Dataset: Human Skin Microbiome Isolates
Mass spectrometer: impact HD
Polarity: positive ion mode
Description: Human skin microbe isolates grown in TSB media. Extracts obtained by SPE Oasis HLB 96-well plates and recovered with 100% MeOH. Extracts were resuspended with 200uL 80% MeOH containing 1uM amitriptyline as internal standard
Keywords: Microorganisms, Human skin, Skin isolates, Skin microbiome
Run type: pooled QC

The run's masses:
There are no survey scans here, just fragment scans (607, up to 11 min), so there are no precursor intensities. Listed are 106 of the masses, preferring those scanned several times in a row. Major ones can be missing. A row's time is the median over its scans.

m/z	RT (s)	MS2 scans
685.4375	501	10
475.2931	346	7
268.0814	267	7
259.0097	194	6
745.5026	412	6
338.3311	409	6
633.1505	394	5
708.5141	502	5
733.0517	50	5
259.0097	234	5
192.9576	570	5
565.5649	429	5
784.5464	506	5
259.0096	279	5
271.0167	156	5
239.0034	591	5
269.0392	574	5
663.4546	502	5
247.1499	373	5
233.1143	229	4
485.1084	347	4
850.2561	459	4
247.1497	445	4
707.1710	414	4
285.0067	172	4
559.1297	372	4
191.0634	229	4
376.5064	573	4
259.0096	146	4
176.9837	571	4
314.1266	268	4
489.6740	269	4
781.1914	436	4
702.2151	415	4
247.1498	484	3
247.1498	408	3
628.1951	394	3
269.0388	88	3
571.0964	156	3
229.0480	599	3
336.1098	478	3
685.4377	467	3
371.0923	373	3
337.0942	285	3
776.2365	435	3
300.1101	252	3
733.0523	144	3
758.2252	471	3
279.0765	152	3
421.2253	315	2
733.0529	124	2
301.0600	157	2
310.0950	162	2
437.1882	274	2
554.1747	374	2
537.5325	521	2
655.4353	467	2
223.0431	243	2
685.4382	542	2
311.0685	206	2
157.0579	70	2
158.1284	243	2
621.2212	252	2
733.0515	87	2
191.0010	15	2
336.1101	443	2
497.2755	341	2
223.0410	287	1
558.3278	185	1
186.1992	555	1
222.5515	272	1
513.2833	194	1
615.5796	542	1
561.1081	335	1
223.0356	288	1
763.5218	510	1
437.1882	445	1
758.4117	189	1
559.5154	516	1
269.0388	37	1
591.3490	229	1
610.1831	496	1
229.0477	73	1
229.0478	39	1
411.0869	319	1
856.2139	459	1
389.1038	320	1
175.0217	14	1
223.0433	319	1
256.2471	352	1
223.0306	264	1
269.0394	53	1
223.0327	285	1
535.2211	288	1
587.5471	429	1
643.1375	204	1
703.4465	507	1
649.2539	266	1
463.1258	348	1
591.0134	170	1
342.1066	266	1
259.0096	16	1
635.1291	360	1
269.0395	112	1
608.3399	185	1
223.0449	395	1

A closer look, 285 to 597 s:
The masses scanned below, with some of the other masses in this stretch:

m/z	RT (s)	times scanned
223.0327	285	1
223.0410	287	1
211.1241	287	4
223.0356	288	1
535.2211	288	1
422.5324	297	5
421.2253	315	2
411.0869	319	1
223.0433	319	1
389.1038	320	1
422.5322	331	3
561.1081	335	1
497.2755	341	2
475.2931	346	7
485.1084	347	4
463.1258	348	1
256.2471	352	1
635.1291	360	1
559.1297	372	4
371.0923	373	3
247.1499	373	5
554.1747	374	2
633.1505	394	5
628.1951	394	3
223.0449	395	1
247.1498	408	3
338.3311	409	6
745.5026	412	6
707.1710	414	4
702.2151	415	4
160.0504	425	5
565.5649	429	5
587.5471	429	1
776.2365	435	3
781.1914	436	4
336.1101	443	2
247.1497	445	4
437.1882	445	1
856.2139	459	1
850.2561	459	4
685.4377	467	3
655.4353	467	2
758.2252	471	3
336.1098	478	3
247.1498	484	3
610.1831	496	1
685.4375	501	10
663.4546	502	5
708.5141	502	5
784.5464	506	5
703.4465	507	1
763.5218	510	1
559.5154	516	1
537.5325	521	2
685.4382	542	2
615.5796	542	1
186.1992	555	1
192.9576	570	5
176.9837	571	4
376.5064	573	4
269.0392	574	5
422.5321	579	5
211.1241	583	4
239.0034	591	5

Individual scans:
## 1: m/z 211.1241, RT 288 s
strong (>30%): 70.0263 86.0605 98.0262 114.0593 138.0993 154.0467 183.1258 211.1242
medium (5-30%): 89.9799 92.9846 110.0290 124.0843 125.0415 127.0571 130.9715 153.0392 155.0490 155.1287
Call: Formula: undetermined. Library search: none.

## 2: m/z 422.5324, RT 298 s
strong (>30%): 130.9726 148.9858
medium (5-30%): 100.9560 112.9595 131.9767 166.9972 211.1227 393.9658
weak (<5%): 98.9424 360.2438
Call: Reads as inorganic or metal-containing ion.

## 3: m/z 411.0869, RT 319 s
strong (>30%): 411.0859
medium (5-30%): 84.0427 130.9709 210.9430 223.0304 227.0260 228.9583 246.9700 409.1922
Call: Reads as inorganic or metal-containing ion. A better scan would help confirm this.

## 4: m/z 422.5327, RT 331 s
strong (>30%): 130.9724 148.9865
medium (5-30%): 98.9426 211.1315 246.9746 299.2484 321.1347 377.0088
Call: Reads as inorganic or metal-containing ion. A better scan would help confirm this.

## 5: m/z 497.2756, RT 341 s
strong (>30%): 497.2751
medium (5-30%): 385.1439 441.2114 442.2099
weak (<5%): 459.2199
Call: Tentative composition C26H34N8NaO+. A better scan would help confirm this.
Peaks: m/z 441.2114 C22H26N8NaO+ (loss of C4H8); m/z 497.2751 C26H34N8NaO+ precursor

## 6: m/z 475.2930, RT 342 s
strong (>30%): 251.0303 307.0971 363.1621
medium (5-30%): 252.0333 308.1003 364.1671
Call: Tentative composition C26H35N8O+. Another ion of the same compound would help confirm this. Much of the strong signal is not assigned to this ion.

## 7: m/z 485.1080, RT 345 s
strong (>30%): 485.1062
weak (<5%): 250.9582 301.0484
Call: Reads as siloxane background ion. A better scan would help confirm this.

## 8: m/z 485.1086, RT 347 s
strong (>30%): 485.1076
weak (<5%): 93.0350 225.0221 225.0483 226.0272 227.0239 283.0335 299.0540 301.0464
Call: Reads as siloxane background ion. A better scan would help confirm this.

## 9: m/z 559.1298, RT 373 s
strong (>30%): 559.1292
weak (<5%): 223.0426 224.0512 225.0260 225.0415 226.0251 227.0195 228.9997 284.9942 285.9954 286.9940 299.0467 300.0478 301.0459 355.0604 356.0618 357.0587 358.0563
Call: Tentative composition C26H25ClN6NaO3S+. A better scan would help confirm this.
Peaks: m/z 223.0426 C11H11O3S+; m/z 228.9997 C7H3ClN6Na+; m/z 286.9940 C10H5ClN4NaO3+; m/z 300.0478 C19H10NOS+; m/z 356.0618 C18H15ClN3OS+; m/z 357.0587 C22H13O3S+; m/z 559.1292 C26H25ClN6NaO3S+ precursor
Possible structures for C26H25ClN6O3S [M+Na]+ (probability): N#CCCN(C1CCCC1)S(=O)(=O)c1ccc(Nc2ncc3c(n2)-c2ccc(Cl)cc2NC(=O)C3)cc1 0.08; [C-]#[N+]CCN(C1CCCC1)S(=O)(=O)c1ccc(Nc2ncc3c(n2)-c2ccc(Cl)cc2NC(=O)C3)cc1 0.03; other 0.89

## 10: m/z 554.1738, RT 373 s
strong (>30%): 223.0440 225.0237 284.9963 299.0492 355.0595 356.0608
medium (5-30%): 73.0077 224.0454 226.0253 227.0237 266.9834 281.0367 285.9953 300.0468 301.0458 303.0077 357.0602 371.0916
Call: Tentative composition C26H29ClN7O3S+. Another ion of the same compound would help confirm this.
Peaks: m/z 355.0595 C17H12ClN4O3+

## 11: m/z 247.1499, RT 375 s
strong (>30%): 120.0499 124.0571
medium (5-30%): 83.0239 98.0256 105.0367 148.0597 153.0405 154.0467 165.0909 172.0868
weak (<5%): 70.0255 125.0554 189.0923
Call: Formula: undetermined. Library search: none.

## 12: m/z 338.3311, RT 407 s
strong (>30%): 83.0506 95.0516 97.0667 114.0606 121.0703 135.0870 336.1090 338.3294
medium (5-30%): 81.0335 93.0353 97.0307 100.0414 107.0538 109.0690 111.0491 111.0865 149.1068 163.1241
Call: Fragments with one fitting formula: 81.0335 C5H5O+. Formula: undetermined. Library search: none.

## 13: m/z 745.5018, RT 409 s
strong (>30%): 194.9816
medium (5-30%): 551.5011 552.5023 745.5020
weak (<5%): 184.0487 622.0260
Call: Tentative composition C38H75NaO10P+.
Peaks: m/z 551.5011 C33H68NaO4+; m/z 745.5020 C38H75NaO10P+ precursor

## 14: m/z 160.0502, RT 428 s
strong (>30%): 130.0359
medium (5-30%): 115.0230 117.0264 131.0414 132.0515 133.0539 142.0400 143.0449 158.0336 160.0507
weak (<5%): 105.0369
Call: Neutral losses: H2O to 142.0400. Formula: undetermined. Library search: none.

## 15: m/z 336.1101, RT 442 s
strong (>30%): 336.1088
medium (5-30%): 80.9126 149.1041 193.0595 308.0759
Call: Tentative composition C17H14N5O3+. A better scan would help confirm this.

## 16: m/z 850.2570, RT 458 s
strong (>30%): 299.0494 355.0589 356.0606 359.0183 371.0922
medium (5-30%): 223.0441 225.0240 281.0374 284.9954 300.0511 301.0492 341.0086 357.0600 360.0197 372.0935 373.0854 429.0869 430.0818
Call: Tentative composition C42H44NO18+. Another ion of the same compound would help confirm this.
Peaks: m/z 223.0441 C7H11O8+; m/z 225.0240 C6H9O9+; m/z 281.0374 C8H11NO10+•; m/z 284.9954 C6H7NO12+•; m/z 357.0600 C18H13O8+; m/z 371.0922 C23H15O5+; m/z 429.0869 C14H21O15+; m/z 430.0818 C13H20NO15+

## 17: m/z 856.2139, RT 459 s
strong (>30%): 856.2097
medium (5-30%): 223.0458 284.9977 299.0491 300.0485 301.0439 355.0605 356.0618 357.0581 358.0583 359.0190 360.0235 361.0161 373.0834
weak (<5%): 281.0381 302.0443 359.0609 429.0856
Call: Tentative composition C42H40NaO18+. What was isolated is the M+1 isotope of that ion.

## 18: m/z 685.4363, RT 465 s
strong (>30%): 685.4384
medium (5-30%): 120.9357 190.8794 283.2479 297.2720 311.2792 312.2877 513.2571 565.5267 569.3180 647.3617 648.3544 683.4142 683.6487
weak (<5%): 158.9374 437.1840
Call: Tentative composition C42H63NaO4P+. Another ion of the same compound would help confirm this.

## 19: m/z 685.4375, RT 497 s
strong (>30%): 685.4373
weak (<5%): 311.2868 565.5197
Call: [M+Na]+ of C42H63O4P; best candidate, uncertain: Tris(2,4-di-tert-butylphenyl)phosphate, CC(C)(C)c1ccc(OP(=O)(Oc2ccc(C(C)(C)C)cc2C(C)(C)C)Oc2ccc(C(C)(C)C)cc2C(C)(C)C)c(C(C)(C)C)c1. Class: Organic phosphoric acids and derivatives. Another ion of the same compound would help confirm this.

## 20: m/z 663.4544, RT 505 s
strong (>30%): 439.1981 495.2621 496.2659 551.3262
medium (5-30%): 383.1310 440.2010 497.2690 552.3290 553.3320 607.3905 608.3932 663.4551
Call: Comes out with scan 19, and the two masses fit one molecule, C42H63O4P, as [M+Na]+ there and [M+H]+ here. The ion is then C42H64O4P+.

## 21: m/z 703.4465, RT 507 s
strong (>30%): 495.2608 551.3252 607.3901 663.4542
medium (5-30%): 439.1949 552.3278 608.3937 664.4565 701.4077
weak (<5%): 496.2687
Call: Tentative composition C42H65NaO5P+.
Peaks: m/z 551.3252 C32H49NaO4P+; m/z 663.4542 C42H64O4P+ (loss of HNaO)

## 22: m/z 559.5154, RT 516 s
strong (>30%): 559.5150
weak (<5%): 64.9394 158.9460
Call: Reads as inorganic or metal-containing ion. A better scan would help confirm this.

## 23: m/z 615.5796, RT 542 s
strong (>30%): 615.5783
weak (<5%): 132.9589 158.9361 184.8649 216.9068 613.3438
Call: Reads as inorganic or metal-containing ion.

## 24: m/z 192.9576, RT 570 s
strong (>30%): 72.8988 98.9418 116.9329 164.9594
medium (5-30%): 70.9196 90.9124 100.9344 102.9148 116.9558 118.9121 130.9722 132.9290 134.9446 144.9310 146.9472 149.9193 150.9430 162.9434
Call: Reads as inorganic or metal-containing ion.

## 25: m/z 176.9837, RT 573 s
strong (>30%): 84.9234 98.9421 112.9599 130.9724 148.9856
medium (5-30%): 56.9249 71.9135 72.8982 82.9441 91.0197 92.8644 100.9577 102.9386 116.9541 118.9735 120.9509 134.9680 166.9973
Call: Reads as inorganic or metal-containing ion.

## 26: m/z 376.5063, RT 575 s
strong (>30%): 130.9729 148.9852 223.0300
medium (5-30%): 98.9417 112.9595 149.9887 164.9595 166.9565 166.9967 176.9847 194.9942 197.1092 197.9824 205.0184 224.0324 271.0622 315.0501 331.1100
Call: Reads as inorganic or metal-containing ion. A better scan would help confirm this.

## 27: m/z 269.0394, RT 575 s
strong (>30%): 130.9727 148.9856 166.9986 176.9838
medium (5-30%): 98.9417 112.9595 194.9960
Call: Reads as inorganic or metal-containing ion.

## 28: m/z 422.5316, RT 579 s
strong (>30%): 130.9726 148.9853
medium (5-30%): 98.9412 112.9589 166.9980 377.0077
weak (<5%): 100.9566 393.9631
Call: Reads as inorganic or metal-containing ion.

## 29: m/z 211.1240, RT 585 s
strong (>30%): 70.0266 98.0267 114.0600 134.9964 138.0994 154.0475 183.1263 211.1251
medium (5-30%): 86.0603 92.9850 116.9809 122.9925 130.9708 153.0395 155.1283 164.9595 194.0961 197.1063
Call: Neutral losses: NH3 to 194.0961. Formula: undetermined. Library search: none.

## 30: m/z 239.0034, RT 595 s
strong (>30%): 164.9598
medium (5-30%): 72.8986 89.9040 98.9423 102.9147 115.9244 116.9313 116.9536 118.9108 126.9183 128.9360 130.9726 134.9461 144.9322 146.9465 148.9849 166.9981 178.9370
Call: Reads as inorganic or metal-containing ion.

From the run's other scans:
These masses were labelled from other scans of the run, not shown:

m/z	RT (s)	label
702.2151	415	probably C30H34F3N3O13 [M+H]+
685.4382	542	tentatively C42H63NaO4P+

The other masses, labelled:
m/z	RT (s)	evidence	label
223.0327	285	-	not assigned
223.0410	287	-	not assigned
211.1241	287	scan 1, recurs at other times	not assigned (perhaps background, or a peak's tail)
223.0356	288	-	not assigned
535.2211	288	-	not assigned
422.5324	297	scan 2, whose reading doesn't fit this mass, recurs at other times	not assigned (perhaps background, or a peak's tail)
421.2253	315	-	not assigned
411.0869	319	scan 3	probably an inorganic or metal-containing ion
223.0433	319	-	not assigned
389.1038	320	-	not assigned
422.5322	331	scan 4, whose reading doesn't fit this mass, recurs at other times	not assigned (perhaps background, or a peak's tail)
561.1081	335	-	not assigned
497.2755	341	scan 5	tentatively C26H34N8NaO+
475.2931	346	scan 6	tentatively C26H35N8O+ (the spectrum may be mixed)
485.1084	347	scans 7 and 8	probably a siloxane background ion
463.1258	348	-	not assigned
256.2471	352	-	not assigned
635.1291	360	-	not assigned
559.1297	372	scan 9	tentatively C26H25ClN6NaO3S+
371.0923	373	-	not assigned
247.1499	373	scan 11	not assigned
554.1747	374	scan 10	tentatively C26H29ClN7O3S+
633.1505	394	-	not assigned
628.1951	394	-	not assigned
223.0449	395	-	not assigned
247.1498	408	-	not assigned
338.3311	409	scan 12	not assigned
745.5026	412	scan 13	tentatively C38H75NaO10P+
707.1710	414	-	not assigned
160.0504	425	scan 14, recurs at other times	not assigned (perhaps background, or a peak's tail)
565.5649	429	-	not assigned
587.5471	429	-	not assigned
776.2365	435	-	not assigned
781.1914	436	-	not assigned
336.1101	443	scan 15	tentatively C17H14N5O3+
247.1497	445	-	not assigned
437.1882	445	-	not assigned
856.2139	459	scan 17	perhaps an isotope peak of C42H40NaO18+
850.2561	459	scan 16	tentatively C42H44NO18+
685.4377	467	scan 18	tentatively C42H63NaO4P+
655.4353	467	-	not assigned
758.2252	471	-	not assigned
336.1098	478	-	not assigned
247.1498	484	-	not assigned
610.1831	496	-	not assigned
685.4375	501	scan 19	tentatively Tris(2,4-di-tert-butylphenyl)phosphate, C42H63O4P [M+Na]+, usually a lab contaminant
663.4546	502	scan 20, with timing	probably [M+H]+ of the molecule that gives 685.4375 (tentatively Tris(2,4-di-tert-butylphenyl)phosphate), usually a lab contaminant
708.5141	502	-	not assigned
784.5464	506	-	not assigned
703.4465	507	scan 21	tentatively C42H65NaO5P+
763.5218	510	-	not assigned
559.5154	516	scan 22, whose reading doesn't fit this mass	not assigned
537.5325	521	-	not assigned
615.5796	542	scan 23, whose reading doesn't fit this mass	not assigned
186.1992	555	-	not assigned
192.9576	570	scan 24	probably an inorganic or metal-containing ion
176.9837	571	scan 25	probably an inorganic or metal-containing ion
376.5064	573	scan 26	probably an inorganic or metal-containing ion
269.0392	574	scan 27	probably an inorganic or metal-containing ion
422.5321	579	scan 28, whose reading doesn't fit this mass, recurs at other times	not assigned (perhaps background, or a peak's tail)
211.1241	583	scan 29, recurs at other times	not assigned (perhaps background, or a peak's tail)
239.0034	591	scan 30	probably an inorganic or metal-containing ion

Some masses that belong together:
- At 501 s, 2 masses probably come from one molecule, tentatively Tris(2,4-di-tert-butylphenyl)phosphate (C42H63O4P), usually a lab contaminant: 685.4375 [M+Na]+ and 663.4546 [M+H]+.